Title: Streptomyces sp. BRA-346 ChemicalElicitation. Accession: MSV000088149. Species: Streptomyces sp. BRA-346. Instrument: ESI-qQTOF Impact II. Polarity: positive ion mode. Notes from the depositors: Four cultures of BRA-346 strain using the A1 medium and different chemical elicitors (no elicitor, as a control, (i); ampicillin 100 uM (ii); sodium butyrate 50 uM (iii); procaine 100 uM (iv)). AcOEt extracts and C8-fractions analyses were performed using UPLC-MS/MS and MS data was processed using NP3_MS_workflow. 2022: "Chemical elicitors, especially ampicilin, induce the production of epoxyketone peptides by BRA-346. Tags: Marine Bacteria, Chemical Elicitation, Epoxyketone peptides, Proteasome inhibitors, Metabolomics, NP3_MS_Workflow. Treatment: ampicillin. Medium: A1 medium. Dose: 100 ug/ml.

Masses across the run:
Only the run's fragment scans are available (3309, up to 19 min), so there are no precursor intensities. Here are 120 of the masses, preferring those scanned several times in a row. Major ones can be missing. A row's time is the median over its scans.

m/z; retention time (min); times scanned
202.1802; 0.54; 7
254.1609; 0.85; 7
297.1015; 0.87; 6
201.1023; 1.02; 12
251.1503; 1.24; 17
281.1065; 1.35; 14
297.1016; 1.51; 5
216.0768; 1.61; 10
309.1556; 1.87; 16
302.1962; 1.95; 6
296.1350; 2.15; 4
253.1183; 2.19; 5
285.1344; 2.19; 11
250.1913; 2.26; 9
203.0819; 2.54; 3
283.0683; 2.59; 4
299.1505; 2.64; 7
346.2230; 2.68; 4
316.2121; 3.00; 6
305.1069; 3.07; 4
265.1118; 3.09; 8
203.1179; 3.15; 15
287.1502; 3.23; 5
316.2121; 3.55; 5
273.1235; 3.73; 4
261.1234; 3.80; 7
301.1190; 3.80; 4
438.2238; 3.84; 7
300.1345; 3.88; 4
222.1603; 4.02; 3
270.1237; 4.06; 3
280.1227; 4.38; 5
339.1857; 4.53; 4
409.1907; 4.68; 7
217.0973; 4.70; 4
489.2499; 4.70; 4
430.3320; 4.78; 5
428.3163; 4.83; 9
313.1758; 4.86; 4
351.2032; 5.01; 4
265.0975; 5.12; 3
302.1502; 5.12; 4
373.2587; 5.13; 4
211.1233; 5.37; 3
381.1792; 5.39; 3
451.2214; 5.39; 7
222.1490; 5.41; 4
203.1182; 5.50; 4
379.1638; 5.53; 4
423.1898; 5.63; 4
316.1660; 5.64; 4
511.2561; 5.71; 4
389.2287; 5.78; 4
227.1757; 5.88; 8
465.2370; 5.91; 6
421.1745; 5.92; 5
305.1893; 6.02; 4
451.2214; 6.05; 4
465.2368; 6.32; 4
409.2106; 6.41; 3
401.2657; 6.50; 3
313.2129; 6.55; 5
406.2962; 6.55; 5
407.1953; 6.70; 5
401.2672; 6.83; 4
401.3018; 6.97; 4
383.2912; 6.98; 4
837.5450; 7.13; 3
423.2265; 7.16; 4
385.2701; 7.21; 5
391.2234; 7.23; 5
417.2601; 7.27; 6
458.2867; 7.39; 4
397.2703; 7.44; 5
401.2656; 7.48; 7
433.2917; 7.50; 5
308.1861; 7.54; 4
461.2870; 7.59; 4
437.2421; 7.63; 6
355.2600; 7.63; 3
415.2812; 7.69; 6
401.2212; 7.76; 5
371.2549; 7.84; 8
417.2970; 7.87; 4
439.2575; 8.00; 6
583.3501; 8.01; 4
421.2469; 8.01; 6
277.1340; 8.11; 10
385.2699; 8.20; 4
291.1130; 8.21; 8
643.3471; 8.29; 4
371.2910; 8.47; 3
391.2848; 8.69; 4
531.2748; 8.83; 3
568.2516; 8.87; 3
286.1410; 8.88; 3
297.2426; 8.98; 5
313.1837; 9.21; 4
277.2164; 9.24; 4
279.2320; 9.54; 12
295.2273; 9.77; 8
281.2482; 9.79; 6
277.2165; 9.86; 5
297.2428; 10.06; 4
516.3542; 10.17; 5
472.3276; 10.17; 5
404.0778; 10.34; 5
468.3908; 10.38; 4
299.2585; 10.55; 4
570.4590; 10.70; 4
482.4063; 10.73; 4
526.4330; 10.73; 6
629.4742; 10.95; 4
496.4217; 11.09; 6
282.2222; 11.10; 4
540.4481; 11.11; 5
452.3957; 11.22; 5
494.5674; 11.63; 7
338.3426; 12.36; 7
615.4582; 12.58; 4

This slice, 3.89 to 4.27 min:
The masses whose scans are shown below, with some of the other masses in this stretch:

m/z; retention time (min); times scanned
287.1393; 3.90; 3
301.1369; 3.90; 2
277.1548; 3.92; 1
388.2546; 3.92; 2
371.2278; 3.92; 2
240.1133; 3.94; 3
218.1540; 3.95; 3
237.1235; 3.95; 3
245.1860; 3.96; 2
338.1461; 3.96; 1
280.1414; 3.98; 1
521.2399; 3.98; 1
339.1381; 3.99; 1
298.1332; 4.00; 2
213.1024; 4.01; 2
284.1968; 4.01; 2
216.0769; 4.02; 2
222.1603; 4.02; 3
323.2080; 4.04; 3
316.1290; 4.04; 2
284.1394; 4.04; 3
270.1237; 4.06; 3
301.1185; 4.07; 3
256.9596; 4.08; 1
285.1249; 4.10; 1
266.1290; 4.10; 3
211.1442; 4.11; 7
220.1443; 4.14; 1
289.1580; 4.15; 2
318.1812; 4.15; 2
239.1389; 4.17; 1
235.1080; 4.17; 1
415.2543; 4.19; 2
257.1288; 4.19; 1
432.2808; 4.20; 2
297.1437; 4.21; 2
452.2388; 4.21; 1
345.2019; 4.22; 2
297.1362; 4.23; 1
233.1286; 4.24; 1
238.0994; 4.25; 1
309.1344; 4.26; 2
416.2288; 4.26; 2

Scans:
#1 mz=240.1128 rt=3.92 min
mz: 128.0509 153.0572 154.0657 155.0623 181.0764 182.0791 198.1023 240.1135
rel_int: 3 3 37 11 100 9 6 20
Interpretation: C14H14N3O+; most likely C14H13N3O as [M+H]+. No structure assigned. Estimated probability 0.99.
Possible structures for C14H13N3O [M+H]+ (probability): CC(=O)NCc1nccc2c1[nH]c1ccccc12 (in silico): 0.17; N-[3-(5-cyano-1H-indol-3-yl)prop-2-enyl]acetamide, CC(=O)NCC=Cc1c[nH]c2ccc(C#N)cc12: 0.04; none of these: 0.79
Annotated peaks: 240.1135 precursor; 181.0764 C12H9N2+; 154.0657 C11H8N+

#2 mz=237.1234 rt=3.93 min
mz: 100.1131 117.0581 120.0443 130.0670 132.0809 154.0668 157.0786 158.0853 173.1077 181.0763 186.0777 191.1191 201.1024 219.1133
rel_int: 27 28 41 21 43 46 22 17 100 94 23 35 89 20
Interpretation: C12H17N2O3+; most likely C12H16N2O3 as [M+H]+. No structure assigned. Estimated probability 0.89.
Annotated peaks: 219.1133 C12H15N2O2+; 201.1024 C12H13N2O+; 191.1191 C11H15N2O+; 173.1077 C11H13N2+; 158.0853 C10H10N2+•; 154.0668 C11H8N+; 132.0809 C9H10N+; 120.0443 C7H6NO+; 117.0581 C8H7N+•; 100.1131 C6H14N+

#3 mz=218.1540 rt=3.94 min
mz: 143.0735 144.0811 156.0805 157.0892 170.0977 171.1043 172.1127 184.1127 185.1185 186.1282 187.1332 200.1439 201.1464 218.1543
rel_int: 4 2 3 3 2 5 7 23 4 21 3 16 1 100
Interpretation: C14H20NO+; most likely C14H19NO as [M+H]+. No structure assigned. Estimated probability 0.86.
Annotated peaks: 218.1543 precursor; 200.1439 C14H18N+; 186.1282 C13H16N+; 184.1127 C13H14N+; 172.1127 C12H14N+; 171.1043 C12H13N+•; 170.0977 C12H12N+; 157.0892 C11H11N+•; 144.0811 C10H10N+; 143.0735 C10H9N+•

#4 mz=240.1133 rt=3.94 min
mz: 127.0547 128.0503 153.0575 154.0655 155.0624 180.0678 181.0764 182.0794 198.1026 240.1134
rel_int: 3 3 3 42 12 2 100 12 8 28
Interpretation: C14H14N3O+; most likely C14H13N3O as [M+H]+. No structure assigned. Estimated probability 0.99.
Possible structures for C14H13N3O [M+H]+ (probability): CC(=O)NCc1nccc2c1[nH]c1ccccc12 (in silico): 0.17; N-[3-(5-cyano-1H-indol-3-yl)prop-2-enyl]acetamide, CC(=O)NCC=Cc1c[nH]c2ccc(C#N)cc12: 0.04; none of these: 0.79
Annotated peaks: 240.1134 precursor; 198.1026 C12H12N3+; 181.0764 C12H9N2+; 154.0655 C11H8N+

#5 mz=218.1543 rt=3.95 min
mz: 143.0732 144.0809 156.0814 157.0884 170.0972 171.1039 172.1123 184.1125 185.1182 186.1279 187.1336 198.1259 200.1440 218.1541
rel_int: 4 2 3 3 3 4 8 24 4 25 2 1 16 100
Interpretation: C14H20NO+; most likely C14H19NO as [M+H]+. No structure assigned. Estimated probability 0.86.
Annotated peaks: 218.1541 precursor; 200.1440 C14H18N+; 186.1279 C13H16N+; 184.1125 C13H14N+; 172.1123 C12H14N+; 170.0972 C12H12N+; 157.0884 C11H11N+•; 156.0814 C11H10N+; 144.0809 C10H10N+; 143.0732 C10H9N+•

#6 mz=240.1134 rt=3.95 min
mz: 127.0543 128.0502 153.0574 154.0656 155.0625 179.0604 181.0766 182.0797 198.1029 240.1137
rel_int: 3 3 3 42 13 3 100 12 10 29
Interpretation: C14H14N3O+; most likely C14H13N3O as [M+H]+. No structure assigned. Estimated probability 0.99.
Possible structures for C14H13N3O [M+H]+ (probability): CC(=O)NCc1nccc2c1[nH]c1ccccc12 (in silico): 0.17; N-[3-(5-cyano-1H-indol-3-yl)prop-2-enyl]acetamide, CC(=O)NCC=Cc1c[nH]c2ccc(C#N)cc12: 0.04; none of these: 0.79
Annotated peaks: 240.1137 precursor; 198.1029 C12H12N3+; 181.0766 C12H9N2+; 154.0656 C11H8N+

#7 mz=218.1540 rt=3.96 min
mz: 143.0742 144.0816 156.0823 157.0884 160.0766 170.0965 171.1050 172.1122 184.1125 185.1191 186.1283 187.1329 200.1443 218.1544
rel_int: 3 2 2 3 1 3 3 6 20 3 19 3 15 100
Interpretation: C14H20NO+; most likely C14H19NO as [M+H]+. No structure assigned. Estimated probability 0.86.
Annotated peaks: 218.1544 precursor; 200.1443 C14H18N+; 186.1283 C13H16N+; 184.1125 C13H14N+; 172.1122 C12H14N+; 171.1050 C12H13N+•; 170.0965 C12H12N+; 160.0766 C10H10NO+; 157.0884 C11H11N+•; 156.0823 C11H10N+; 144.0816 C10H10N+; 143.0742 C10H9N+•

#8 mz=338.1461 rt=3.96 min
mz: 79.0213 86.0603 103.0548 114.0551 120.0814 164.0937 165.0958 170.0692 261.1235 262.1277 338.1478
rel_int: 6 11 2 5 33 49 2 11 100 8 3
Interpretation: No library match. No confident formula. Small ions: 120.0814 C8H10N+, 114.0551 C5H8NO2+, 86.0603 C4H8NO+.

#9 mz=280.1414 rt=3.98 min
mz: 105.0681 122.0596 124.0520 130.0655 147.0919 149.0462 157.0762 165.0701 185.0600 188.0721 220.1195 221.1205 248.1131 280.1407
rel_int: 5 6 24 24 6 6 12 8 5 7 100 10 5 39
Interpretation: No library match. Formula candidates: C12H18N5O3+ 0.43. Small ions: 157.0762 C10H9N2+, 147.0919 C9H11N2+, 130.0655 C9H8N+.

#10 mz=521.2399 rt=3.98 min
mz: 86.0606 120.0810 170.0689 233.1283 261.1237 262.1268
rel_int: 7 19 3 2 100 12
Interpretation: The ion is C28H33N4O6+. Estimated probability 1.00.
Annotated peaks: 261.1237 C14H17N2O3+; 120.0810 C8H10N+; 86.0606 C4H8NO+

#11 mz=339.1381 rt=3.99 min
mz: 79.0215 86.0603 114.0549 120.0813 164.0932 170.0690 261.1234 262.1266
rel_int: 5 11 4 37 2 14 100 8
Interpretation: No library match. Formula candidates: C16H23N2O4S+ 0.60. Top candidate: [M+H]+ of C16H22N2O4S. If C16H23N2O4S+: assigned ions: 261.1234 C14H17N2O3+, 120.0813 C8H10N+, 114.0549 C5H8NO2+, 86.0603 C4H8NO+, 79.0215 C2H7OS+.

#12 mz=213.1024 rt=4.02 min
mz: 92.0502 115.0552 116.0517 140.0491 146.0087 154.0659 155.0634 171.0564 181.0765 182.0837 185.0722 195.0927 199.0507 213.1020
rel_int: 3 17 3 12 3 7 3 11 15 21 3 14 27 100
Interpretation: The ion is C13H13N2O+. Estimated probability 1.00.
Annotated peaks: 213.1020 precursor; 195.0927 C13H11N2+; 185.0722 C11H9N2O+; 182.0837 C12H10N2+•; 181.0765 C12H9N2+; 171.0564 C10H7N2O+; 154.0659 C11H8N+; 115.0552 C9H7+; 92.0502 C6H6N+

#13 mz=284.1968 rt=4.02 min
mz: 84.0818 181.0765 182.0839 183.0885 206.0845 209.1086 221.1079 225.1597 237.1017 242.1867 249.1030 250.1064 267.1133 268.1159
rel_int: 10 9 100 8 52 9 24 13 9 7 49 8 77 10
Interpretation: The ion is C14H26N3O3+. A better scan would help confirm this. Some main peaks are unassigned, so the spectrum may be mixed.

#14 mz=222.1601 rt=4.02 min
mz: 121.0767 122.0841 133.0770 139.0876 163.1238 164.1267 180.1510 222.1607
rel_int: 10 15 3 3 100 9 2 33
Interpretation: C12H20N3O+; most likely C12H19N3O as [M+H]+. No structure assigned. Estimated probability 0.97.
Annotated peaks: 222.1607 precursor; 163.1238 C10H15N2+; 122.0841 C7H10N2+•; 121.0767 C7H9N2+

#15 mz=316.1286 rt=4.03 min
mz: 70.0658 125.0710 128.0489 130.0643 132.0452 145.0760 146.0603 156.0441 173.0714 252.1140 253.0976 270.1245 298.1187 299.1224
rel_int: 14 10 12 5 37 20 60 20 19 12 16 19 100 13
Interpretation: C16H18N3O4+; most likely C16H17N3O4 as [M+H]+. No structure assigned. Estimated probability 0.97.
Possible structures for C16H17N3O4 [M+H]+ (probability): Asperochramide D, O=C1NC(CC2(O)C(=O)Nc3ccccc32)C(=O)N2CCCC12: 0.34; O=C1C2CC3(O)c4cccc(O)c4NC3N2C(=O)C2CCCN12 (in silico): 0.03; none of these: 0.63
Annotated peaks: 298.1187 C16H16N3O3+; 270.1245 C15H16N3O2+; 253.0976 C15H13N2O2+; 252.1140 C15H14N3O+; 173.0714 C10H9N2O+; 156.0441 C10H6NO+; 146.0603 C9H8NO+; 145.0760 C9H9N2+; 132.0452 C8H6NO+; 125.0710 C6H9N2O+; 70.0658 C4H8N+

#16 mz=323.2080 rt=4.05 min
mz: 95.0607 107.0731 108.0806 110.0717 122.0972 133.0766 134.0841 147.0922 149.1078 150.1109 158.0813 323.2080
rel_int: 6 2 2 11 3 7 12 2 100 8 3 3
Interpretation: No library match. Formula candidates: C16H27N4O3+ 0.71. Top candidate: [M+H]+ of C16H26N4O3. If C16H27N4O3+: fragments: 149.1078 C9H13N2+, 133.0766 C8H9N2+, 110.0717 C5H8N3+, 95.0607 C5H7N2+.

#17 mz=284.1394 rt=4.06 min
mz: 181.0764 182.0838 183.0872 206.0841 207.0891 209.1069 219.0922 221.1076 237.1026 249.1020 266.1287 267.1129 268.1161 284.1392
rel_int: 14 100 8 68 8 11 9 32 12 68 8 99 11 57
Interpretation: C16H18N3O2+; most likely C16H17N3O2 as [M+H]+. No structure assigned. Estimated probability 0.99.
Possible structures for C16H17N3O2 [M+H]+ (probability): NC(=O)C(CCO)Cc1nccc2c1[nH]c1ccccc12 (in silico): 0.16; none of these: 0.84
Annotated peaks: 284.1392 precursor; 267.1129 C16H15N2O2+; 266.1287 C16H16N3O+; 249.1020 C16H13N2O+; 237.1026 C15H13N2O+; 221.1076 C15H13N2+; 219.0922 C15H11N2+; 206.0841 C14H10N2+•; 182.0838 C12H10N2+•; 181.0764 C12H9N2+

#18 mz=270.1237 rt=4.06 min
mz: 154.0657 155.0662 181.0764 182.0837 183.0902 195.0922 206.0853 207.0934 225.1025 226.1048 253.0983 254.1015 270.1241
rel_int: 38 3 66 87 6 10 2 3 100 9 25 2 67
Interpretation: The ion is C15H16N3O2+. Estimated probability 1.00.
Annotated peaks: 270.1241 precursor; 253.0983 C15H13N2O2+; 225.1025 C14H13N2O+; 195.0922 C13H11N2+; 182.0837 C12H10N2+•; 181.0764 C12H9N2+; 154.0657 C11H8N+

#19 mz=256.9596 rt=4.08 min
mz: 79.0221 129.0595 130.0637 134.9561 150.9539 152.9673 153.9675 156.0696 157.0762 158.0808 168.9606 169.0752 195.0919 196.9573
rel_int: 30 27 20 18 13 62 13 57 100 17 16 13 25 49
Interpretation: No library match. No confident formula.

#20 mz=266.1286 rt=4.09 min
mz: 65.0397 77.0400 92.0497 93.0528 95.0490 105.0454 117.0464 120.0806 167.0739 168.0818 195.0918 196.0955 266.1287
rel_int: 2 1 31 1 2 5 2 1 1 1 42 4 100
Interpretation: Appears at about the same time as scan 17, and the two masses fit one molecule, C16H17N3O2, as [M+H]+ there and [M+H-H2O]+ here. The ion is then C16H16N3O+.
Annotated peaks: 266.1287 precursor; 195.0918 C13H11N2+; 105.0454 C6H5N2+; 95.0490 C6H7O+; 92.0497 C6H6N+

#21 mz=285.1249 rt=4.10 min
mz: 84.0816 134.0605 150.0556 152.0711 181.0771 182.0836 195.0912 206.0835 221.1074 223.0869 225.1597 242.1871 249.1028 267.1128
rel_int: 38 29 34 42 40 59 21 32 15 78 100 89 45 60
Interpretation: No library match. No confident formula. Small ions: 84.0816 C5H10N+.

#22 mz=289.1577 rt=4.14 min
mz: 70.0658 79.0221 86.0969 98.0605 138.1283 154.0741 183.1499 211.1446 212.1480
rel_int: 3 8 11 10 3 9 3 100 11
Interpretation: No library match. Formula candidates: C13H25N2O3S+ 0.74. Top candidate: [M+H]+ of C13H24N2O3S. If C13H25N2O3S+: fragment formulas: 211.1446 C11H19N2O2+, 98.0605 C5H8NO+, 86.0969 C5H12N+, 79.0221 C2H7OS+.

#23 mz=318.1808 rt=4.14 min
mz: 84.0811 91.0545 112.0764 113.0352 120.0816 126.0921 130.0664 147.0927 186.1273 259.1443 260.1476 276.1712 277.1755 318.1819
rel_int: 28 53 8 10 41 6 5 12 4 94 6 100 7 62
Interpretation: C17H24N3O3+; most likely C17H23N3O3 as [M+H]+. No structure assigned. Estimated probability 0.92.
Annotated peaks: 318.1819 precursor; 276.1712 C15H22N3O2+; 259.1443 C15H19N2O2+; 147.0927 C9H11N2+; 130.0664 C9H8N+; 126.0921 C7H12NO+; 120.0816 C8H10N+; 113.0352 C4H5N2O2+; 112.0764 C6H10NO+; 91.0545 C7H7+; 84.0811 C5H10N+

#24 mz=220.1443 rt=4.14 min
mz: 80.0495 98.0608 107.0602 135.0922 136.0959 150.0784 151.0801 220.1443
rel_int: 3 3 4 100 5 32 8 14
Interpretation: Best ion formula, uncertain: C12H18N3O+. Estimated probability 0.65.
Possible structures for C12H17N3O [M+H]+ (probability): 1-[4-(4-aminophenyl)-1-piperazinyl]ethanone, CC(=O)N1CCN(c2ccc(N)cc2)CC1: 0.11; none of these: 0.89
Annotated peaks: 135.0922 C8H11N2+

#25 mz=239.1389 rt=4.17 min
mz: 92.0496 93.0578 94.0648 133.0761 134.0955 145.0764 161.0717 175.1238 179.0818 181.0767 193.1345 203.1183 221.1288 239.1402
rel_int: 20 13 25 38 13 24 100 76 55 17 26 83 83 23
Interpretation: C12H19N2O3+; most likely C12H18N2O3 as [M+H]+. No structure assigned. Estimated probability 0.94.
Annotated peaks: 239.1402 precursor; 221.1288 C12H17N2O2+; 203.1183 C12H15N2O+; 193.1345 C11H17N2O+; 179.0818 C9H11N2O2+; 175.1238 C11H15N2+; 161.0717 C9H9N2O+; 145.0764 C9H9N2+; 133.0761 C8H9N2+; 94.0648 C6H8N+; 93.0578 C6H7N+•; 92.0496 C6H6N+

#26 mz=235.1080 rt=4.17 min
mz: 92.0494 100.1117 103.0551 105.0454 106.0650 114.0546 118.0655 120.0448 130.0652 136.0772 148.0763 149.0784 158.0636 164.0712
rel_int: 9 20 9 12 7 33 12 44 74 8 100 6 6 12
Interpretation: C12H15N2O3+; most likely C12H14N2O3 as [M+H]+. No structure assigned. Estimated probability 0.77.
Possible structures for C12H14N2O3 [M+H]+ (probability): N-[3-(2-formamidophenyl)-3-oxopropyl]acetamide, CC(=O)NCCC(=O)c1ccccc1NC=O: 0.24; none of these: 0.76
Annotated peaks: 164.0712 C9H10NO2+; 148.0763 C9H10NO+; 136.0772 C8H10NO+; 130.0652 C9H8N+; 120.0448 C7H6NO+; 118.0655 C8H8N+; 114.0546 C5H8NO2+; 106.0650 C7H8N+; 105.0454 C6H5N2+; 103.0551 C8H7+; 92.0494 C6H6N+

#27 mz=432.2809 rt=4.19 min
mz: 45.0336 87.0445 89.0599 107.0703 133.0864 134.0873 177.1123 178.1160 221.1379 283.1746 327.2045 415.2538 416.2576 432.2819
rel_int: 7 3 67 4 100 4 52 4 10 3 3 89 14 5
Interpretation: Likely Nonaethylene glycol, OCCOCCOCCOCCOCCOCCOCCOCCOCCO (C18H38O10, [M+NH4]+). Estimated probability 0.86.
Possible structures for C18H38O10 [M+NH4]+ (probability): Nonaethylene glycol, OCCOCCOCCOCCOCCOCCOCCOCCOCCO: 0.86; none of these: 0.14
Annotated peaks: 432.2819 precursor; 415.2538 C18H39O10+; 177.1123 C8H17O4+ (*CCOCCOCCOCCO); 133.0864 C6H13O3+ (*CCOCCOCCO); 89.0599 C4H9O2+ (*CCOCCO); 45.0336 C2H5O+

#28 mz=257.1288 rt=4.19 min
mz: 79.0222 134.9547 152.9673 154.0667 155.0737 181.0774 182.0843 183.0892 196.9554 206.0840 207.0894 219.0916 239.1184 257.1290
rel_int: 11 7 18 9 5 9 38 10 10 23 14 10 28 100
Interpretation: The ion is C15H17N2O2+. Estimated probability 0.99.
Annotated peaks: 257.1290 precursor; 239.1184 C15H15N2O+; 206.0840 C14H10N2+•; 182.0843 C12H10N2+•; 181.0774 C12H9N2+; 155.0737 C11H9N+•; 154.0667 C11H8N+

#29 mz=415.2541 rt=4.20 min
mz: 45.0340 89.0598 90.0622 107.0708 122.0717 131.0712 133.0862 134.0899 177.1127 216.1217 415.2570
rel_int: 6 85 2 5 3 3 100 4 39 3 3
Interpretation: Appears at about the same time as scan 27, and the two masses fit one molecule, C18H38O10, as [M+NH4]+ there and [M+H]+ here. C18H38O10, [M+H]+: Nonaethylene glycol or an isomer (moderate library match). OCCOCCOCCOCCOCCOCCOCCOCCOCCO.
Annotated peaks: 415.2570 precursor; 177.1127 C8H17O4+; 133.0862 C6H13O3+; 131.0712 C6H11O3+; 107.0708 C4H11O3+; 89.0598 C4H9O2+

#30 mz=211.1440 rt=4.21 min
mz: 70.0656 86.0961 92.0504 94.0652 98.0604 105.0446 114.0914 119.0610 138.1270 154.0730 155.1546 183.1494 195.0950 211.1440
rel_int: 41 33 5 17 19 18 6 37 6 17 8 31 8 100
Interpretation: The ion is C11H19N2O2+. Estimated probability 0.99. Class: Carboxylic acids and derivatives.
Annotated peaks: 211.1440 precursor; 183.1494 C10H19N2O+; 155.1546 C9H19N2+; 114.0914 C6H12NO+; 105.0446 C6H5N2+; 98.0604 C5H8NO+; 94.0652 C6H8N+; 92.0504 C6H6N+; 86.0961 C5H12N+; 70.0656 C4H8N+

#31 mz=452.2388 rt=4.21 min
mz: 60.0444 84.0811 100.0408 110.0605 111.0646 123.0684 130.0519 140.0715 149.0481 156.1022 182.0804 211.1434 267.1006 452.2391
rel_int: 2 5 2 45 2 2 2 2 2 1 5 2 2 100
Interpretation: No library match. No confident formula. Small ions: 84.0811 C5H10N+, 60.0444 C2H6NO+.

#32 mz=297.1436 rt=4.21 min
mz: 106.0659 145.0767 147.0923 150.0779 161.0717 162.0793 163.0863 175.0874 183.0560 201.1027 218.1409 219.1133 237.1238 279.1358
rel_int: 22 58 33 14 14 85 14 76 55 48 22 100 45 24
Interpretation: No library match. Formula candidates: C14H21N2O5+ 0.74. Top candidate: [M+H]+ of C14H20N2O5. If C14H21N2O5+: assigned ions: 279.1358 C14H19N2O4+, 237.1238 C12H17N2O3+, 219.1133 C12H15N2O2+, 201.1027 C12H13N2O+, 183.0560 C11H7N2O+, 175.0874 C10H11N2O+, 161.0717 C9H9N2O+, 147.0923 C9H11N2+, 145.0767 C9H9N2+, 106.0659 C7H8N+. Neutral losses: C2H4O2 to 237.1238.

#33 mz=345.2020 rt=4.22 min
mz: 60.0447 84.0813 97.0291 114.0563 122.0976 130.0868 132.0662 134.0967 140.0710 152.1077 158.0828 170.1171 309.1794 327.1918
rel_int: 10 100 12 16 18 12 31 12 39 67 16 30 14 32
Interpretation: C16H29N2O6+; most likely C16H28N2O6 as [M+H]+. No structure assigned. Estimated probability 0.93.
Annotated peaks: 327.1918 C16H27N2O5+; 158.0828 C7H12NO3+; 152.1077 C9H14NO+; 140.0710 C7H10NO2+; 134.0967 C9H12N+; 132.0662 C5H10NO3+; 130.0868 C6H12NO2+; 122.0976 C8H12N+; 114.0563 C5H8NO2+; 97.0291 C5H5O2+; 84.0813 C5H10N+; 60.0447 C2H6NO+

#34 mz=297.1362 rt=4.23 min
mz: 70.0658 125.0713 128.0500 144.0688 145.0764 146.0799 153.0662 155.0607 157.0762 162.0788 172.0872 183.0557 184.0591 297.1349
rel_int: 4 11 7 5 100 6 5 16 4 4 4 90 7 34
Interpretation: Tentatively O=C1NC(Cc2ncnc3ccccc23)C(=O)N2CCCC12 or a related isomer (C16H16N4O2, [M+H]+). Estimated probability 0.64.
Annotated peaks: 297.1349 precursor; 183.0557 C11H7N2O+; 155.0607 C10H7N2+; 153.0662 C7H9N2O2+; 145.0764 C9H9N2+; 128.0500 C9H6N+; 125.0713 C6H9N2O+

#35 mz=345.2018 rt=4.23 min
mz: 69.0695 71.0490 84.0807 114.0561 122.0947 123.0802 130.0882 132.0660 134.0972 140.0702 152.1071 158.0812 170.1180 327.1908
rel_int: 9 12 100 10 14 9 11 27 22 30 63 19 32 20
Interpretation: C16H29N2O6+; most likely C16H28N2O6 as [M+H]+. No structure assigned. Estimated probability 0.93.
Annotated peaks: 170.1180 C9H16NO2+; 158.0812 C7H12NO3+; 152.1071 C9H14NO+; 134.0972 C9H12N+; 132.0660 C5H10NO3+; 123.0802 C8H11O+; 114.0561 C5H8NO2+; 84.0807 C5H10N+; 71.0490 C4H7O+; 69.0695 C5H9+

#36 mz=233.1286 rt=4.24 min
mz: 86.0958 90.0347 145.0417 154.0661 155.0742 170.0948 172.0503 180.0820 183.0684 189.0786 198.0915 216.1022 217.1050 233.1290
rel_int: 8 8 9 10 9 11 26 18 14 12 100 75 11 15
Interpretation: C13H17N2O2+; most likely C13H16N2O2 as [M+H]+. No structure assigned. Estimated probability 0.72.
Annotated peaks: 233.1290 precursor; 216.1022 C13H14NO2+; 198.0915 C13H12NO+; 189.0786 C11H11NO2+•; 183.0684 C12H9NO+•; 180.0820 C13H10N+; 154.0661 C11H8N+; 90.0347 C6H4N+

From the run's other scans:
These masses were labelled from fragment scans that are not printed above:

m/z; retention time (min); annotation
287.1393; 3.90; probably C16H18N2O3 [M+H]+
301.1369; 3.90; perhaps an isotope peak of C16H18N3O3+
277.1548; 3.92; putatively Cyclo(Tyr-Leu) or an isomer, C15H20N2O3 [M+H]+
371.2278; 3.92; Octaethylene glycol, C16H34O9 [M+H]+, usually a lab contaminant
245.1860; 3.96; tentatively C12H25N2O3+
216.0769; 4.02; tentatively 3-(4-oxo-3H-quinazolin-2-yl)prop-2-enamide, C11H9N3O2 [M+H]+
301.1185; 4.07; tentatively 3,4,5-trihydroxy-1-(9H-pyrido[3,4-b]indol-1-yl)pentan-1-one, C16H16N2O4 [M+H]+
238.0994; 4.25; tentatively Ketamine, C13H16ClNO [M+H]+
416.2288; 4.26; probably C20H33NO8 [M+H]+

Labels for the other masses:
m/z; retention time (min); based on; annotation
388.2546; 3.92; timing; probably [M+NH4]+ of the molecule that gives 371.2278 (Octaethylene glycol), usually a lab contaminant
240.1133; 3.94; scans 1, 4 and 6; probably C14H13N3O [M+H]+
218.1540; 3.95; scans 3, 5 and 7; probably C14H19NO [M+H]+
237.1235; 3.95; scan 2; probably C12H16N2O3 [M+H]+
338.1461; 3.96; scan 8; no label
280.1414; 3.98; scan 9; no label
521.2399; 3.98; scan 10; C28H33N4O6+
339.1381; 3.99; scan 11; no label
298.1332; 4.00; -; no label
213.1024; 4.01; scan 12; C13H13N2O+
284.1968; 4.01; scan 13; probably C14H26N3O3+ (the spectrum may be mixed)
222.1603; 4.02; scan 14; probably C12H19N3O [M+H]+
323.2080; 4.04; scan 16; no label
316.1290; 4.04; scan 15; probably C16H17N3O4 [M+H]+
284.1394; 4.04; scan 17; probably C16H17N3O2 [M+H]+
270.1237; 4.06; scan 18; C15H16N3O2+
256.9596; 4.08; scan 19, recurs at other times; no label (perhaps background, or a peak's tail)
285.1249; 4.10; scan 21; no label
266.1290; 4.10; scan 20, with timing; probably [M+H-H2O]+ of the molecule that gives 284.1394 (C16H17N3O2)
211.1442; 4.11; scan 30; C11H19N2O2+
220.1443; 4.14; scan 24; tentatively C12H18N3O+
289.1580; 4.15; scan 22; no label
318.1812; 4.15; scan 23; probably C17H23N3O3 [M+H]+
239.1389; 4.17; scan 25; probably C12H18N2O3 [M+H]+
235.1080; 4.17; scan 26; probably C12H14N2O3 [M+H]+
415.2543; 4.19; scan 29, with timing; probably [M+H]+ of the molecule that gives 432.2808 (likely Nonaethylene glycol), usually a lab contaminant
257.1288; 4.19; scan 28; C15H17N2O2+
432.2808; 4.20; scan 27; likely Nonaethylene glycol, C18H38O10 [M+NH4]+, usually a lab contaminant
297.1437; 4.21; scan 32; no label
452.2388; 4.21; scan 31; no label
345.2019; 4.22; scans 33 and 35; probably C16H28N2O6 [M+H]+
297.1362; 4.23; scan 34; tentatively O=C1NC(Cc2ncnc3ccccc23)C(=O)N2CCCC12 or an isomer, C16H16N4O2 [M+H]+
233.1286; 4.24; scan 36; probably C13H16N2O2 [M+H]+
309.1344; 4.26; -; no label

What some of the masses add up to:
- At 3.92 min, 2 masses probably come from one molecule, Octaethylene glycol (C16H34O9), usually a lab contaminant: 371.2278 [M+H]+ and 388.2546 [M+NH4]+.
- At 4.04 min, 2 masses probably come from one molecule, C16H17N3O2: 284.1394 [M+H]+ and 266.1290 [M+H-H2O]+.
- At 4.20 min, 2 masses probably come from one molecule, likely Nonaethylene glycol (C18H38O10), usually a lab contaminant: 432.2808 [M+NH4]+ and 415.2543 [M+H]+.